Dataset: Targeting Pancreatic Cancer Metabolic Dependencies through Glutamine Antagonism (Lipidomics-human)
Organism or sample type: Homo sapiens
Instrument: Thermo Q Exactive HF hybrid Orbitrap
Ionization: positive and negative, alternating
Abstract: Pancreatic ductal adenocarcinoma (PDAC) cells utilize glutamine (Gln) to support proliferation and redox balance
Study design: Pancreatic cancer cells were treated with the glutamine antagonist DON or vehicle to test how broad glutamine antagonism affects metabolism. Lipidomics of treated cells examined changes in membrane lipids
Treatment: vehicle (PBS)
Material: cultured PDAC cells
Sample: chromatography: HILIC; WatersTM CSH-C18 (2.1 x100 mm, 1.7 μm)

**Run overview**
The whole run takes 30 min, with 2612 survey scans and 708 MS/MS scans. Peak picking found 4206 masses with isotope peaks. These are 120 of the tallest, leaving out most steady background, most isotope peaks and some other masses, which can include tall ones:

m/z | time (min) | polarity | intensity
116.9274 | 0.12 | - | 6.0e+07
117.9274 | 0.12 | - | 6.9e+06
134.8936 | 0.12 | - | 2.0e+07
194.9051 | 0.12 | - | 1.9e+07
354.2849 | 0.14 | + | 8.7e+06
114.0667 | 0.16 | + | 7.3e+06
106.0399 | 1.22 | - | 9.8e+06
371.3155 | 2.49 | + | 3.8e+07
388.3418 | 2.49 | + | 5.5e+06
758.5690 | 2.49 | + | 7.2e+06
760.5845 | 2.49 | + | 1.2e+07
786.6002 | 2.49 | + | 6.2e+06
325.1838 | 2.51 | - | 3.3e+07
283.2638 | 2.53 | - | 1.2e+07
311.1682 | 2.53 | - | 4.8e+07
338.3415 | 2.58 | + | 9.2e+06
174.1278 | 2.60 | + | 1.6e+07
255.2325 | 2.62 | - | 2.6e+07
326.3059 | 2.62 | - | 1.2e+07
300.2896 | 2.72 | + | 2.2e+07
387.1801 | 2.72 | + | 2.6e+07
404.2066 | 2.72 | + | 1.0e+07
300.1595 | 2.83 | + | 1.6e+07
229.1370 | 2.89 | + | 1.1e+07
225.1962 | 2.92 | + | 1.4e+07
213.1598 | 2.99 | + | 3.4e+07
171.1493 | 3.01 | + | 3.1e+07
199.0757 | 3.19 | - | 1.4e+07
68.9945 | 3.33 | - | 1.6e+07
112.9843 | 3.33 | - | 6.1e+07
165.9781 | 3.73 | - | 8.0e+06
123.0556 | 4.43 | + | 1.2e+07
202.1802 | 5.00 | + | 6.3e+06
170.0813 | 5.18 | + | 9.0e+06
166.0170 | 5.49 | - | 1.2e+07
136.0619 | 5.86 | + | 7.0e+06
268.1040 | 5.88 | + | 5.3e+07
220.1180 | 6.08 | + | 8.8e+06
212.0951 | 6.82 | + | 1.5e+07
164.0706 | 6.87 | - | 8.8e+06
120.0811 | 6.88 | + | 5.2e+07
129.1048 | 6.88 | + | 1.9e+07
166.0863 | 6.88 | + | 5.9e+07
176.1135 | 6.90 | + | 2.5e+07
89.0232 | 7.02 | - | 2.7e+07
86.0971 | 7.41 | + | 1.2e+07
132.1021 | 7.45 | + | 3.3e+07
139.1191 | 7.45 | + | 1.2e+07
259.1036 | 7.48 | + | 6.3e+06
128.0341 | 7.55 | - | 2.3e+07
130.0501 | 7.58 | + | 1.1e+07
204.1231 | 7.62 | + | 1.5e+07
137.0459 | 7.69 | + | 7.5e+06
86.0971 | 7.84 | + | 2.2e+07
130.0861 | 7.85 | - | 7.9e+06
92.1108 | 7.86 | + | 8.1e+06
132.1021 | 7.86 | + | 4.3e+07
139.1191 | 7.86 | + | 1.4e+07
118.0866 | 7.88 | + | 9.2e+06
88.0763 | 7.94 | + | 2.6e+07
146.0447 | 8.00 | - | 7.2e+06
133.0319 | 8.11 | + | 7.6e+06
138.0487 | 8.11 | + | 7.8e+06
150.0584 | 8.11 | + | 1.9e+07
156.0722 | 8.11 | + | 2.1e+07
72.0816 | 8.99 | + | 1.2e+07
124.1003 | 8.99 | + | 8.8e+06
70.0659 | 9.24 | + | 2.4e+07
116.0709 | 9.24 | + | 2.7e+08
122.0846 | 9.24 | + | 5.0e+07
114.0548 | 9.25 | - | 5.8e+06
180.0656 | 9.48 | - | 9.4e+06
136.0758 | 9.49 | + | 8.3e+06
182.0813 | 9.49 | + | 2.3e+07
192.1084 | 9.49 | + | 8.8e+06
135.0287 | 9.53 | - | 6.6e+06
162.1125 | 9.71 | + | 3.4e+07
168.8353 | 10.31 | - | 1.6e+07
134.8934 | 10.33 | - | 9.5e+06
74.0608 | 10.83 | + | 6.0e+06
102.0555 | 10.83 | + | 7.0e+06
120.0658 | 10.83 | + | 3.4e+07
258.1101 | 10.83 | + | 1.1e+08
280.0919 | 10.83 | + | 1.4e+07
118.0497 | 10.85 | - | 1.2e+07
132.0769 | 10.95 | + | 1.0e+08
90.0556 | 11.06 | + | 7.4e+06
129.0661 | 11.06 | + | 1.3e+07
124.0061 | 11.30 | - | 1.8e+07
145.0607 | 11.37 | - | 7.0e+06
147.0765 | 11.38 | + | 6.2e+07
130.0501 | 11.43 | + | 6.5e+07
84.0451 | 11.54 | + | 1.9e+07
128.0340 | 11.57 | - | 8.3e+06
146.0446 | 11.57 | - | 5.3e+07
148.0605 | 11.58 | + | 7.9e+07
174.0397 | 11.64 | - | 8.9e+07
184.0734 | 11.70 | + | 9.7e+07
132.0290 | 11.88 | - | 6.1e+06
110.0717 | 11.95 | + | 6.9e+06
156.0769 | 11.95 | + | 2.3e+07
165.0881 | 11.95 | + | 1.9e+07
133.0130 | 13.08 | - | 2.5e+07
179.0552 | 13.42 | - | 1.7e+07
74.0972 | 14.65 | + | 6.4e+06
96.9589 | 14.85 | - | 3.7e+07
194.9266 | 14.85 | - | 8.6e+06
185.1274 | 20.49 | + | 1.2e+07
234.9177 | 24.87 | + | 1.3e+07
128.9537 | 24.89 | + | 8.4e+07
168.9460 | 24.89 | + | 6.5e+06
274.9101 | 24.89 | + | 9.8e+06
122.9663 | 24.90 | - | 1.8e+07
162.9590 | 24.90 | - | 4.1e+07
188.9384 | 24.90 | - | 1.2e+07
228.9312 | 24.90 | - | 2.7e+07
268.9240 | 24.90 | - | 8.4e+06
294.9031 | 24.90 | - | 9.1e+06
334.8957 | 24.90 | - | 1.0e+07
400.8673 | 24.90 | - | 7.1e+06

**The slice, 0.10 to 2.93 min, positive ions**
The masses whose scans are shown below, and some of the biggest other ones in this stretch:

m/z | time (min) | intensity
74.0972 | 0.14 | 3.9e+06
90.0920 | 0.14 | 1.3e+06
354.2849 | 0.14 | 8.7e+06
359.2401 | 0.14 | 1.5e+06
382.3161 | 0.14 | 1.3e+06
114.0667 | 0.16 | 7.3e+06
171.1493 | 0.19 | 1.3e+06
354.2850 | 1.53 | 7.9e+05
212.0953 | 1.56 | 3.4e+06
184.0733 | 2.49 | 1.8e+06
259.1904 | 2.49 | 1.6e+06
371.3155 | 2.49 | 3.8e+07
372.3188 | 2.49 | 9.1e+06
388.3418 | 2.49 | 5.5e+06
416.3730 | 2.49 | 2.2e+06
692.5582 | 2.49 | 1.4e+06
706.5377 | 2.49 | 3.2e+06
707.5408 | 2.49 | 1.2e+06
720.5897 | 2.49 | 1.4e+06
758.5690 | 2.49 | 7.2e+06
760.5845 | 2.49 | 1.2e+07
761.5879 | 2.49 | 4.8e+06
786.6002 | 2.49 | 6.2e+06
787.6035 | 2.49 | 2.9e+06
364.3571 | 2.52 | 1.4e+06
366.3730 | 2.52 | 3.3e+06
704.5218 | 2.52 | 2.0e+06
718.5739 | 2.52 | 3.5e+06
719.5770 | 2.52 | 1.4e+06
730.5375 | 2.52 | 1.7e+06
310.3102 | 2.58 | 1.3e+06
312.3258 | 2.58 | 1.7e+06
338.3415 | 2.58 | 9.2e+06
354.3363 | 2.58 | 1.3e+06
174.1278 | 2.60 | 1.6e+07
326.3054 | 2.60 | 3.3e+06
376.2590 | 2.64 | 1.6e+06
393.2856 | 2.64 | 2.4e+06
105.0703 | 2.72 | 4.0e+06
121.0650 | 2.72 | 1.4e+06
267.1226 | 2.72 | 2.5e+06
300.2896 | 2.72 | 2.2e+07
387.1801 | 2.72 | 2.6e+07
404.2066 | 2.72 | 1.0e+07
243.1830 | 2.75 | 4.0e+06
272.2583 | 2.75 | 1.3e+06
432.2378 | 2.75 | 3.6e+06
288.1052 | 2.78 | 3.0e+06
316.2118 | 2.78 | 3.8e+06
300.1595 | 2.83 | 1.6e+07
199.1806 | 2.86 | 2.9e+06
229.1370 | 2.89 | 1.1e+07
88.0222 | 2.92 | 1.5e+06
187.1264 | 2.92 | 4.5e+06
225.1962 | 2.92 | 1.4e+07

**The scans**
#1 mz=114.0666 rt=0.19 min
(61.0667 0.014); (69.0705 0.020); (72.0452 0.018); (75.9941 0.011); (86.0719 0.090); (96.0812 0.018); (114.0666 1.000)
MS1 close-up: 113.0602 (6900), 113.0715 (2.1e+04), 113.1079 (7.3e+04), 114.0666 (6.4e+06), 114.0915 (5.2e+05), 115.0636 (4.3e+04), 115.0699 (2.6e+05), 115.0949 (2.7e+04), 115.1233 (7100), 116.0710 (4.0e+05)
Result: Tentatively Creatinine, CN1CC(=O)NC1=N (C4H7N3O, [M+H]+).
Peak formulas, by exact mass: 72.0452: C3H6NO+; 86.0719: C3H8N3+; 114.0666: C4H8N3O+ precursor
Ranked candidates: 51% Creatinine, CN1CC(=O)NC1=N as [M+H]+; 7% Creatine, CN(CC(=O)O)C(=N)N as [M+H-H2O]+; 42% other

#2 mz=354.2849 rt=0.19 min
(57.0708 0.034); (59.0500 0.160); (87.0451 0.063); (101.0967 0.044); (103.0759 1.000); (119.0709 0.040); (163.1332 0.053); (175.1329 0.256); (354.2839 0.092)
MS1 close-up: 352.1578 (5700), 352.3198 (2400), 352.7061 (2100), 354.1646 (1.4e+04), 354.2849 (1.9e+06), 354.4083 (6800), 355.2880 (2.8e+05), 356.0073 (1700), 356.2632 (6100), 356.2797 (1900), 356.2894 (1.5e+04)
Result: Likely formula C17H36O6 ([M+NH4]+, ion C17H40NO6+). Class: Organooxygen compounds.
Peak formulas, by exact mass: 59.0500: C3H7O+; 87.0451: C4H7O2+; 101.0967: C6H13O+; 103.0759: C5H11O2+; 119.0709: C5H11O3+; 163.1332: C8H19O3+; 175.1329: C9H19O3+; 354.2839: C17H40NO6+ precursor
Ranked candidates for C17H36O6 [M+NH4]+: 24% CCCCOCCOCCOCOCCOCCOCCCC; 76% other

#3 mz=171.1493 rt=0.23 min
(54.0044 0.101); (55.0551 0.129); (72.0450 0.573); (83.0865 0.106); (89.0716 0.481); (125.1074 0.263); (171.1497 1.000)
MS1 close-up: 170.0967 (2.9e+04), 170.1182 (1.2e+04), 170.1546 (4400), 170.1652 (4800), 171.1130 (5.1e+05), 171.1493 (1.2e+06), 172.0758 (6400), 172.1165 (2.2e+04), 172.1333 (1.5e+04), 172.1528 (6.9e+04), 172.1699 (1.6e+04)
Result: Likely formula C9H18N2O ([M+H]+, ion C9H19N2O+).
Peak formulas, by exact mass: 55.0551: C4H7+; 72.0450: C3H6NO+; 83.0865: C6H11+; 89.0716: C3H9N2O+; 125.1074: C7H13N2+; 171.1497: C9H19N2O+ precursor
Ranked candidates for C9H18N2O [M+H]+: 14% 3-Cyclohexyl-1,1-dimethylurea, CN(C)C(=O)NC1CCCCC1; 86% other

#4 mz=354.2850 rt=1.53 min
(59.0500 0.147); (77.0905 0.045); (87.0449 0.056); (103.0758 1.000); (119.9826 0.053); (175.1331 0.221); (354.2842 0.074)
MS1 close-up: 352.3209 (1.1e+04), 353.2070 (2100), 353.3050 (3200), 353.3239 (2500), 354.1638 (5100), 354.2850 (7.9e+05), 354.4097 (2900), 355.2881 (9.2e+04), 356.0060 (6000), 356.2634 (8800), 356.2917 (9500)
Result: Likely formula C17H36O6 ([M+NH4]+, ion C17H40NO6+). Class: Organooxygen compounds.
Peak formulas, by exact mass: 59.0500: C3H7O+; 87.0449: C4H7O2+; 103.0758: C5H11O2+; 175.1331: C9H19O3+; 354.2842: C17H40NO6+ precursor
Ranked candidates for C17H36O6 [M+NH4]+: 24% CCCCOCCOCCOCOCCOCCOCCCC; 76% other

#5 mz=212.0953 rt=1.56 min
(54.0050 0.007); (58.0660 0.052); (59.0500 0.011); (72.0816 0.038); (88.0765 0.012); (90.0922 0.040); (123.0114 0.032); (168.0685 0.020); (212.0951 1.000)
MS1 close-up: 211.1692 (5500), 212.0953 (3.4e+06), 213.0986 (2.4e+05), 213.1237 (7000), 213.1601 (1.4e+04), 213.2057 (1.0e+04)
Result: Composition C7H18NO4S+; not identified further. Class: Organic sulfonic acids and derivatives.
Peak formulas, by exact mass: 58.0660: C3H8N+; 59.0500: C3H7O+; 72.0816: C4H10N+; 88.0765: C4H10NO+; 90.0922: C4H12NO+; 123.0114: C3H7O3S+; 168.0685: C5H14NO3S+; 212.0951: C7H18NO4S+ precursor

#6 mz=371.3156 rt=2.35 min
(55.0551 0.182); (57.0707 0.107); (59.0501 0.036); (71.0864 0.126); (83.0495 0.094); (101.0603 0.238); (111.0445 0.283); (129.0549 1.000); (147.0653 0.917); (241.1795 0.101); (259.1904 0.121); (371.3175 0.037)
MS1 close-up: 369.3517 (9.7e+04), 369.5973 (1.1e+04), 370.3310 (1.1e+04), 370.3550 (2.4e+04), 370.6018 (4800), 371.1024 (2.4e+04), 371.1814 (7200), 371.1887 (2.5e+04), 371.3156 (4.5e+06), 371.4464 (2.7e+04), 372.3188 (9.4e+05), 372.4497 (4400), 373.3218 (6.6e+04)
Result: [M+H]+, C22H42O4, CCCCC(CC)COC(=O)CCCCC(=O)OCC(CC)CCCC, Di(2-ethylhexyl) adipate [level 2]. Compound class: Lipids and lipid-like molecules / Fatty Acyls.
Peak formulas, by exact mass: 55.0551: C4H7+; 57.0707: C4H9+; 71.0864: C5H11+; 101.0603: C5H9O2+; 111.0445: C6H7O2+; 129.0549: C6H9O3+; 147.0653: C6H11O4+; 241.1795: C14H25O3+; 259.1904: C14H27O4+; 371.3175: C22H43O4+ precursor

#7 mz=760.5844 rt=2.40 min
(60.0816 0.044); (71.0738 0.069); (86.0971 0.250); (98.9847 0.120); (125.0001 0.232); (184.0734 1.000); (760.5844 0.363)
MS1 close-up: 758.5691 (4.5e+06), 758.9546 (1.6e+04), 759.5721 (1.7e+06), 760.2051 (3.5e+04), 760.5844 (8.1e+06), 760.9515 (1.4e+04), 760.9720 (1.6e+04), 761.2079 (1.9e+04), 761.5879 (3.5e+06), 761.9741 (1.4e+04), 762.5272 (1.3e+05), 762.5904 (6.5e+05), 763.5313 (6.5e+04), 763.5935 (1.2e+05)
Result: PC 34:1, C42H82NO8P, [M+H]+; phosphatidylcholine by its class-specific fragments.
Peak formulas, by exact mass: 60.0816: C3H10N+; 86.0971: C5H12N+; 98.9847: H4O4P+; 125.0001: C2H6O4P+; 184.0734: C5H15NO4P+; 760.5844: C42H83NO8P+ precursor

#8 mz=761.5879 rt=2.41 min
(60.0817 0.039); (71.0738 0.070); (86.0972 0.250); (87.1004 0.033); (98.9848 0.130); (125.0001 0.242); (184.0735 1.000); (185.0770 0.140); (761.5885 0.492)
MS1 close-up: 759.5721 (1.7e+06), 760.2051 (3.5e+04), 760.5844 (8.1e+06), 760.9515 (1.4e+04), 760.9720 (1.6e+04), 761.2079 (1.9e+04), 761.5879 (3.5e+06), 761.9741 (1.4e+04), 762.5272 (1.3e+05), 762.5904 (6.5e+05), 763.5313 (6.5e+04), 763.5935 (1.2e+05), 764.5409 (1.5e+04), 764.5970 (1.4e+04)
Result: Composition C42H83NO8P+; not identified further. Class: Glycerophospholipids. What was isolated is the M+1 isotope of that ion.

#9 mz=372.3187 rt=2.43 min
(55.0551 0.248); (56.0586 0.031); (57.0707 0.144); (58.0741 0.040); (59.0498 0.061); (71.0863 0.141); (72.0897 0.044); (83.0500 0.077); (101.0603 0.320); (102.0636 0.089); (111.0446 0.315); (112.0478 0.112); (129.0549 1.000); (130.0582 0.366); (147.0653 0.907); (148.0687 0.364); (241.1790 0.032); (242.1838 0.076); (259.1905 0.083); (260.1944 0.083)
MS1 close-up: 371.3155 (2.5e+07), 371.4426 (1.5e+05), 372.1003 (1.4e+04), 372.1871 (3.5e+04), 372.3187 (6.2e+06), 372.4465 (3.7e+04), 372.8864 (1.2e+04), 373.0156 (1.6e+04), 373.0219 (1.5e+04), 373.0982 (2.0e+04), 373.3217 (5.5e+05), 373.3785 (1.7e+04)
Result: [M+H]+ of C22H42O4, probably Di(2-ethylhexyl) adipate, CCCCC(CC)COC(=O)CCCCC(=O)OCC(CC)CCCC. Class: Fatty Acyls. What was isolated is the M+1 isotope of that ion.

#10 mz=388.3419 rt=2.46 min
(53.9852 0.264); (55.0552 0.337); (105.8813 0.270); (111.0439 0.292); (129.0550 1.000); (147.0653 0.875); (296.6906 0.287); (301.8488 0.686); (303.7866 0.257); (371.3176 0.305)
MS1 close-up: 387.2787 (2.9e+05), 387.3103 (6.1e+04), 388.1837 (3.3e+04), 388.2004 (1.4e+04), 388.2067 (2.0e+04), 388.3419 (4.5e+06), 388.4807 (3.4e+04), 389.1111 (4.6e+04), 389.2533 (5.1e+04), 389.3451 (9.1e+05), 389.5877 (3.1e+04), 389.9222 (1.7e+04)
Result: Comes out with scan 6, and the two masses fit one molecule, C22H42O4, as [M+H]+ there and [M+NH4]+ here. Tentatively Di(2-ethylhexyl) adipate, CCCCC(CC)COC(=O)CCCCC(=O)OCC(CC)CCCC (C22H42O4, [M+NH4]+). Class: Fatty Acyls.
Peak formulas, by exact mass: 55.0552: C4H7+; 111.0439: C6H7O2+; 129.0550: C6H9O3+; 147.0653: C6H11O4+; 371.3176: C22H43O4+
Ranked candidates for C22H42O4 [M+NH4]+: 60% Di(2-ethylhexyl) adipate, CCCCC(CC)COC(=O)CCCCC(=O)OCC(CC)CCCC; 13% Dioctyl adipate, CCCCCCCCOC(=O)CCCCC(=O)OCCCCCCCC; 4% dioctan-2-yl hexanedioate, CCCCCCC(C)OC(=O)CCCCC(=O)OC(C)CCCCCC; 23% other

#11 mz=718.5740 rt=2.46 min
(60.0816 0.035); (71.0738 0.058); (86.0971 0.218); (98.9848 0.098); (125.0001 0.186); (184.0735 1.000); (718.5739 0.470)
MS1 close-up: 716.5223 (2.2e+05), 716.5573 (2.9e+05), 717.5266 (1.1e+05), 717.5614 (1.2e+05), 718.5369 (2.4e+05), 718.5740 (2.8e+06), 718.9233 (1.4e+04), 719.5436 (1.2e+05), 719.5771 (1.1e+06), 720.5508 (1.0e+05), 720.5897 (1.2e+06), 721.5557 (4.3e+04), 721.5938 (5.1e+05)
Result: ether phosphatidylcholine; PC O-32:1; C40H80NO7P; [M+H]+.
Peak formulas, by exact mass: 86.0971: C5H12N+; 98.9848: H4O4P+; 125.0001: C2H6O4P+; 184.0735: C5H15NO4P+; 718.5739: C40H81NO7P+ precursor

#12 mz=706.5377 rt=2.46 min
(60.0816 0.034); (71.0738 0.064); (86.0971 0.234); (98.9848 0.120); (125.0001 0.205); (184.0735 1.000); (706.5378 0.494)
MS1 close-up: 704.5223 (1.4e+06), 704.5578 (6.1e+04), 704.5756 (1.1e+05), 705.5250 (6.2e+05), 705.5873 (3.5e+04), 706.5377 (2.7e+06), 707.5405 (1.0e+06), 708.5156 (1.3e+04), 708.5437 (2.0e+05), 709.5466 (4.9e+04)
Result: Fragments are those of a phosphatidylcholine. Mass fits PC 30:0, C38H76NO8P, as [M+H]+.
Peak formulas, by exact mass: 86.0971: C5H12N+; 98.9848: H4O4P+; 125.0001: C2H6O4P+; 184.0735: C5H15NO4P+; 706.5378: C38H77NO8P+ precursor

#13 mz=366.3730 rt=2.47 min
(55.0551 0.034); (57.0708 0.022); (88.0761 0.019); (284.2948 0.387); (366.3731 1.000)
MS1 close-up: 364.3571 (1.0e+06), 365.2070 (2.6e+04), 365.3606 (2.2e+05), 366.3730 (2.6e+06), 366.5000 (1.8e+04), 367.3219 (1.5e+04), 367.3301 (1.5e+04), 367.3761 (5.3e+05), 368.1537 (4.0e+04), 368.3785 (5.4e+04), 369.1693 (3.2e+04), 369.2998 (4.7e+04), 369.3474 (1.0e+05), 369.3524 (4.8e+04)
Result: [M+H]+ of C24H47NO; a weak lead is N-cyclohexyloctadecanamide, CCCCCCCCCCCCCCCCCC(=O)NC1CCCCC1 or something close to it.
Peak formulas, by exact mass: 55.0551: C4H7+; 57.0708: C4H9+; 88.0761: C4H10NO+; 284.2948: C18H38NO+; 366.3731: C24H48NO+ precursor

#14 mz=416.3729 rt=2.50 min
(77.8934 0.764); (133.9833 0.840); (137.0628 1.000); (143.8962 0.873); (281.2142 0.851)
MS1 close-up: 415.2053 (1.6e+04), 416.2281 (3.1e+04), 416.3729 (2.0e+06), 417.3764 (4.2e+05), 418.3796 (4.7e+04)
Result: Best ion formula, uncertain: C24H50NO4+. Much of the strong signal is not assigned to this ion.

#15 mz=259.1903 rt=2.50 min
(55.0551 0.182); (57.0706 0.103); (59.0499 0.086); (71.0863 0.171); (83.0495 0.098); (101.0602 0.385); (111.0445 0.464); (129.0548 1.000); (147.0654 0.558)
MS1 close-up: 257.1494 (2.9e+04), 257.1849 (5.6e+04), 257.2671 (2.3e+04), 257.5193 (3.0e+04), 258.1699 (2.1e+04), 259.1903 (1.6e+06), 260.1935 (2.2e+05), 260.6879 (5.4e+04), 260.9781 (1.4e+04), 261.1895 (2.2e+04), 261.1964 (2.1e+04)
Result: Comes out with scan 6, which has this ion among its fragments, so it may be a piece broken off in the ion source. Going by this scan only: [M+H]+ of C14H26O4; probably Mono(2-ethylhexyl) adipate, CCCCC(CC)COC(=O)CCCCC(=O)O or a near isomer. Class: Fatty Acyls.
Peak formulas, by exact mass: 55.0551: C4H7+; 57.0706: C4H9+; 59.0499: C3H7O+; 71.0863: C5H11+; 83.0495: C5H7O+; 101.0602: C5H9O2+; 111.0445: C6H7O2+; 129.0548: C6H9O3+; 147.0654: C6H11O4+
Ranked candidates for C14H26O4 [M+H]+: 40% Mono(2-ethylhexyl) adipate, CCCCC(CC)COC(=O)CCCCC(=O)O; 4% Diisobutyl adipate, CC(C)COC(=O)CCCCC(=O)OCC(C)C; 56% other

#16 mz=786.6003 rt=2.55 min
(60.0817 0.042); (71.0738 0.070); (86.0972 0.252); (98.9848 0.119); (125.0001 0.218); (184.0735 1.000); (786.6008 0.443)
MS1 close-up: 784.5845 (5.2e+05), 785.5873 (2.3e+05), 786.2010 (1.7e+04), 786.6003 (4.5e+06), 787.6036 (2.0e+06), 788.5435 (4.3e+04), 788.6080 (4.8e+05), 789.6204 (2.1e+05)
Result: Lipid: PC 36:2 (C44H84NO8P, [M+H]+).
Peak formulas, by exact mass: 60.0817: C3H10N+; 86.0972: C5H12N+; 98.9848: H4O4P+; 125.0001: C2H6O4P+; 184.0735: C5H15NO4P+; 786.6008: C44H85NO8P+ precursor

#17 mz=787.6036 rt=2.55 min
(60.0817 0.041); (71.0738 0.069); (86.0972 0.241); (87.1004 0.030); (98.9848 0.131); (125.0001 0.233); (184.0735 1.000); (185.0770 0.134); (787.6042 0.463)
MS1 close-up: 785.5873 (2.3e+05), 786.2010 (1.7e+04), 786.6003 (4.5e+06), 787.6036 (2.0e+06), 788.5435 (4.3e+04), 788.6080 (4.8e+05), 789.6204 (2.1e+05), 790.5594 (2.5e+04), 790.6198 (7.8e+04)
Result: Composition C44H85NO8P+; not identified further. Class: Glycerophospholipids. What was isolated is the M+1 isotope of that ion.

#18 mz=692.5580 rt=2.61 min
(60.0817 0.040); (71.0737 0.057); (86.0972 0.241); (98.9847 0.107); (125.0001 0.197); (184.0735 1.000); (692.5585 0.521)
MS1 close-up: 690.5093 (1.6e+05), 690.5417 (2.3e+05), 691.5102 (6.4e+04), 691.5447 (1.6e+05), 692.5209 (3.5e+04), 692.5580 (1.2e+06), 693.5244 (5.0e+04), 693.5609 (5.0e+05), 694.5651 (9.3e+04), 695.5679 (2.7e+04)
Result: [M+H]+ of PC O-30:0, C38H78NO7P (rule-based lipid annotation).
Peak formulas, by exact mass: 86.0972: C5H12N+; 98.9847: H4O4P+; 125.0001: C2H6O4P+; 184.0735: C5H15NO4P+; 692.5585: C38H79NO7P+ precursor

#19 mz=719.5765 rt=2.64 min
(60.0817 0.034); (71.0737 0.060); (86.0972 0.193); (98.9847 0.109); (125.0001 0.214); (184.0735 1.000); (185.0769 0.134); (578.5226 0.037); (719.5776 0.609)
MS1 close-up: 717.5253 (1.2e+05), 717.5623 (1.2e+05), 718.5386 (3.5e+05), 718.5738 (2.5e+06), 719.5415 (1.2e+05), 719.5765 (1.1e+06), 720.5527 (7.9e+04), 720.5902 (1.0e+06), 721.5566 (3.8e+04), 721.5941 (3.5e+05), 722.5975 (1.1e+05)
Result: [M+H]+ of PC O-32:1, C40H80NO7P. What was isolated is the M+1 isotope of that ion.

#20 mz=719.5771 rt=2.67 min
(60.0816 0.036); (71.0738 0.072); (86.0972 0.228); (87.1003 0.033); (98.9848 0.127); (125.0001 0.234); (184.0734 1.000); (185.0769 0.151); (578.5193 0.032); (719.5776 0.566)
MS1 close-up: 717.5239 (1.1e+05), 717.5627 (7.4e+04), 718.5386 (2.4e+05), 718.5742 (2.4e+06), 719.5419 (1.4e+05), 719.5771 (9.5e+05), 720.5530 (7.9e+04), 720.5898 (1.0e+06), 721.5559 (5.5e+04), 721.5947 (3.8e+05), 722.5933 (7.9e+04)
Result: [M+H]+ of PC O-32:1, C40H80NO7P. What was isolated is the M+1 isotope of that ion.

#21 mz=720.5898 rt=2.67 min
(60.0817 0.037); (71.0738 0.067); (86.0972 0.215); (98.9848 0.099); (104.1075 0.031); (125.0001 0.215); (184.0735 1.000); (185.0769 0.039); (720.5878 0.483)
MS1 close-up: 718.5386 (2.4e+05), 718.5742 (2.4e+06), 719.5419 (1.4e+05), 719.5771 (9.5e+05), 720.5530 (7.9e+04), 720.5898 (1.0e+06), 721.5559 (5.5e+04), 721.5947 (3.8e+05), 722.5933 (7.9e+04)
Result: Level 3: PC O-32:0 | C40H82NO7P | [M+H]+.
Peak formulas, by exact mass: 86.0972: C5H12N+; 98.9848: H4O4P+; 125.0001: C2H6O4P+; 184.0735: C5H15NO4P+; 720.5878: C40H83NO7P+ precursor

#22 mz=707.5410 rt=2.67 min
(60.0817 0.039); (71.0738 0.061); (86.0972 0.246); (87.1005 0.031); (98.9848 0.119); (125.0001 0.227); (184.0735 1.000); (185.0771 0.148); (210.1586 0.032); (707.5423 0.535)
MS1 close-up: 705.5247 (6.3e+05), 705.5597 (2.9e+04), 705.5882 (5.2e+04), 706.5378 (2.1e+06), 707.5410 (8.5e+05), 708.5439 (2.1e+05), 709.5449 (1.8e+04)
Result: Likely the lipid PC 30:0 (C38H76NO8P, [M+H]+). What was isolated is the M+1 isotope of that ion.

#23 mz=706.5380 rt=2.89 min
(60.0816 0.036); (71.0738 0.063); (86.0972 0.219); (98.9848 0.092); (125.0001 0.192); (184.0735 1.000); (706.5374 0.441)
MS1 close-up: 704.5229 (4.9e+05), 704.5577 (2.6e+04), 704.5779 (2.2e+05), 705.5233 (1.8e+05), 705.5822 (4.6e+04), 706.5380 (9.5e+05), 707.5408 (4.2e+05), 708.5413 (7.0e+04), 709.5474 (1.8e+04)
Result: Level 3: PC 30:0 | C38H76NO8P | [M+H]+.
Peak formulas, by exact mass: 86.0972: C5H12N+; 98.9848: H4O4P+; 125.0001: C2H6O4P+; 184.0735: C5H15NO4P+; 706.5374: C38H77NO8P+ precursor

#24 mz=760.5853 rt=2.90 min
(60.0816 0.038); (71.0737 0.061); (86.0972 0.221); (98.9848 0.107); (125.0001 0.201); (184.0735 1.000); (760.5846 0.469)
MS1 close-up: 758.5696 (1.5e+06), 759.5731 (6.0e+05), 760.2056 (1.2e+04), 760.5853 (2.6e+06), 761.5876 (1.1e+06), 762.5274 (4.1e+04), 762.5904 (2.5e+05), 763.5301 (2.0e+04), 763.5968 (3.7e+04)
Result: Fragments are those of a phosphatidylcholine. Mass fits PC 34:1, C42H82NO8P, as [M+H]+.
Peak formulas, by exact mass: 86.0972: C5H12N+; 98.9848: H4O4P+; 125.0001: C2H6O4P+; 184.0735: C5H15NO4P+; 760.5846: C42H83NO8P+ precursor

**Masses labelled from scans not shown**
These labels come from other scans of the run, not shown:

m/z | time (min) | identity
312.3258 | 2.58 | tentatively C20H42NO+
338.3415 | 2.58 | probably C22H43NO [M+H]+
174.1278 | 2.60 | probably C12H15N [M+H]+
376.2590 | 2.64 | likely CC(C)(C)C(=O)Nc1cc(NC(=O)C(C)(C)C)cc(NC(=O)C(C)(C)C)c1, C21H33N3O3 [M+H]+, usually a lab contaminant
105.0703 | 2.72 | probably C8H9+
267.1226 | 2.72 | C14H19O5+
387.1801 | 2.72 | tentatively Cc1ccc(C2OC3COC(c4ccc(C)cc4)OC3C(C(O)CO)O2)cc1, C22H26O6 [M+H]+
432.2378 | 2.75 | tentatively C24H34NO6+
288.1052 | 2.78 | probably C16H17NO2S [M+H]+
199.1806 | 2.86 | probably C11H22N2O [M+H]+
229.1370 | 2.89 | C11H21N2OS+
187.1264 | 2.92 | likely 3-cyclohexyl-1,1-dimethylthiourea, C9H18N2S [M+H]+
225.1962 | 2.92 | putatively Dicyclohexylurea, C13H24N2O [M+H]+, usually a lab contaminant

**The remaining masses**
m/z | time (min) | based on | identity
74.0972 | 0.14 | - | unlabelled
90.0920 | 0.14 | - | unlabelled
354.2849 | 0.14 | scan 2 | probably C17H36O6 [M+NH4]+
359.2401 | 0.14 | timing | probably [M+Na]+ of the molecule that gives 354.2849 (C17H36O6)
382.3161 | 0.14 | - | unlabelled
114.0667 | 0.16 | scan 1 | tentatively Creatinine, C4H7N3O [M+H]+
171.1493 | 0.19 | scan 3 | probably C9H18N2O [M+H]+
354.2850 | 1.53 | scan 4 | probably C17H36O6 [M+NH4]+
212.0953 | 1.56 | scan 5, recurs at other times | C7H18NO4S+ (perhaps background, or a peak's tail)
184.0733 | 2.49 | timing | probably an in-source fragment of the molecule that gives 760.5845 (PC 34:1)
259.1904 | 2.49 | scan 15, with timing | likely Mono(2-ethylhexyl) adipate or an isomer, C14H26O4 [M+H]+, usually a lab contaminant, though it may just be an in-source fragment of the molecule that gives 371.3155 (putatively Di(2-ethylhexyl) adipate), usually a lab contaminant
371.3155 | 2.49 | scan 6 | putatively Di(2-ethylhexyl) adipate, C22H42O4 [M+H]+, usually a lab contaminant
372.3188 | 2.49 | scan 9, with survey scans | probably an isotope peak of 371.3155
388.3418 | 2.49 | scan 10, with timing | probably [M+NH4]+ of the molecule that gives 371.3155 (putatively Di(2-ethylhexyl) adipate), usually a lab contaminant
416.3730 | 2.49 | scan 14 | tentatively C24H50NO4+ (the spectrum may be mixed)
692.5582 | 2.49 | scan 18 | PC O-30:0, C38H78NO7P [M+H]+
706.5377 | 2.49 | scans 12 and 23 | PC 30:0, C38H76NO8P [M+H]+
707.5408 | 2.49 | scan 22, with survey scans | probably an isotope peak of 706.5377
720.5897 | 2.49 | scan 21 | PC O-32:0, C40H82NO7P [M+H]+
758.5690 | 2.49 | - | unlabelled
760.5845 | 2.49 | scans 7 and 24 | PC 34:1, C42H82NO8P [M+H]+
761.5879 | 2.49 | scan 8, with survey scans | probably an isotope peak of 760.5845
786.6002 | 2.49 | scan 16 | PC 36:2, C44H84NO8P [M+H]+
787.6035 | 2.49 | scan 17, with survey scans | probably an isotope peak of 786.6002
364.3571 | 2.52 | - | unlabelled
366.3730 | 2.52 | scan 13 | tentatively N-cyclohexyloctadecanamide or an isomer, C24H47NO [M+H]+, usually a lab contaminant
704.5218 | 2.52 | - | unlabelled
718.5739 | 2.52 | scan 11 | PC O-32:1, C40H80NO7P [M+H]+
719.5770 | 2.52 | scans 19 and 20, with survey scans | probably an isotope peak of 718.5739
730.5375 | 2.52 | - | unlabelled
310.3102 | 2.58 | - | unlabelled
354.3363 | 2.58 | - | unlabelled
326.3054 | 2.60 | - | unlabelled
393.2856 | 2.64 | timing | probably [M+NH4]+ of the molecule that gives 376.2590 (C21H33N3O3), usually a lab contaminant
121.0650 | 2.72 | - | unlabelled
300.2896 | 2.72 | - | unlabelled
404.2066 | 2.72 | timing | probably [M+NH4]+ of the molecule that gives 387.1801 (C22H26O6)
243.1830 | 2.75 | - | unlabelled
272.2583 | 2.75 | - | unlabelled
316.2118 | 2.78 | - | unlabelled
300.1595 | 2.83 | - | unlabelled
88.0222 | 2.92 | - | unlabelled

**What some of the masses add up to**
- At 0.14 min, 2 masses probably come from one molecule, C17H36O6: 354.2849 [M+NH4]+ and 359.2401 [M+Na]+.
- At 2.49 min, 2 masses probably come from one molecule, putatively Di(2-ethylhexyl) adipate (C22H42O4), usually a lab contaminant: 371.3155 [M+H]+ and 388.3418 [M+NH4]+.
- At 2.49 min, 2 masses probably come from one molecule, PC 34:1 (C42H82NO8P): 760.5845 [M+H]+ and 184.0733 fragment.
- At 2.64 min, 2 masses probably come from one molecule, likely CC(C)(C)C(=O)Nc1cc(NC(=O)C(C)(C)C)cc(NC(=O)C(C)(C)C)c1 (C21H33N3O3), usually a lab contaminant: 376.2590 [M+H]+ and 393.2856 [M+NH4]+.
- At 2.72 min, 2 masses probably come from one molecule, tentatively Cc1ccc(C2OC3COC(c4ccc(C)cc4)OC3C(C(O)CO)O2)cc1 (C22H26O6): 387.1801 [M+H]+ and 404.2066 [M+NH4]+.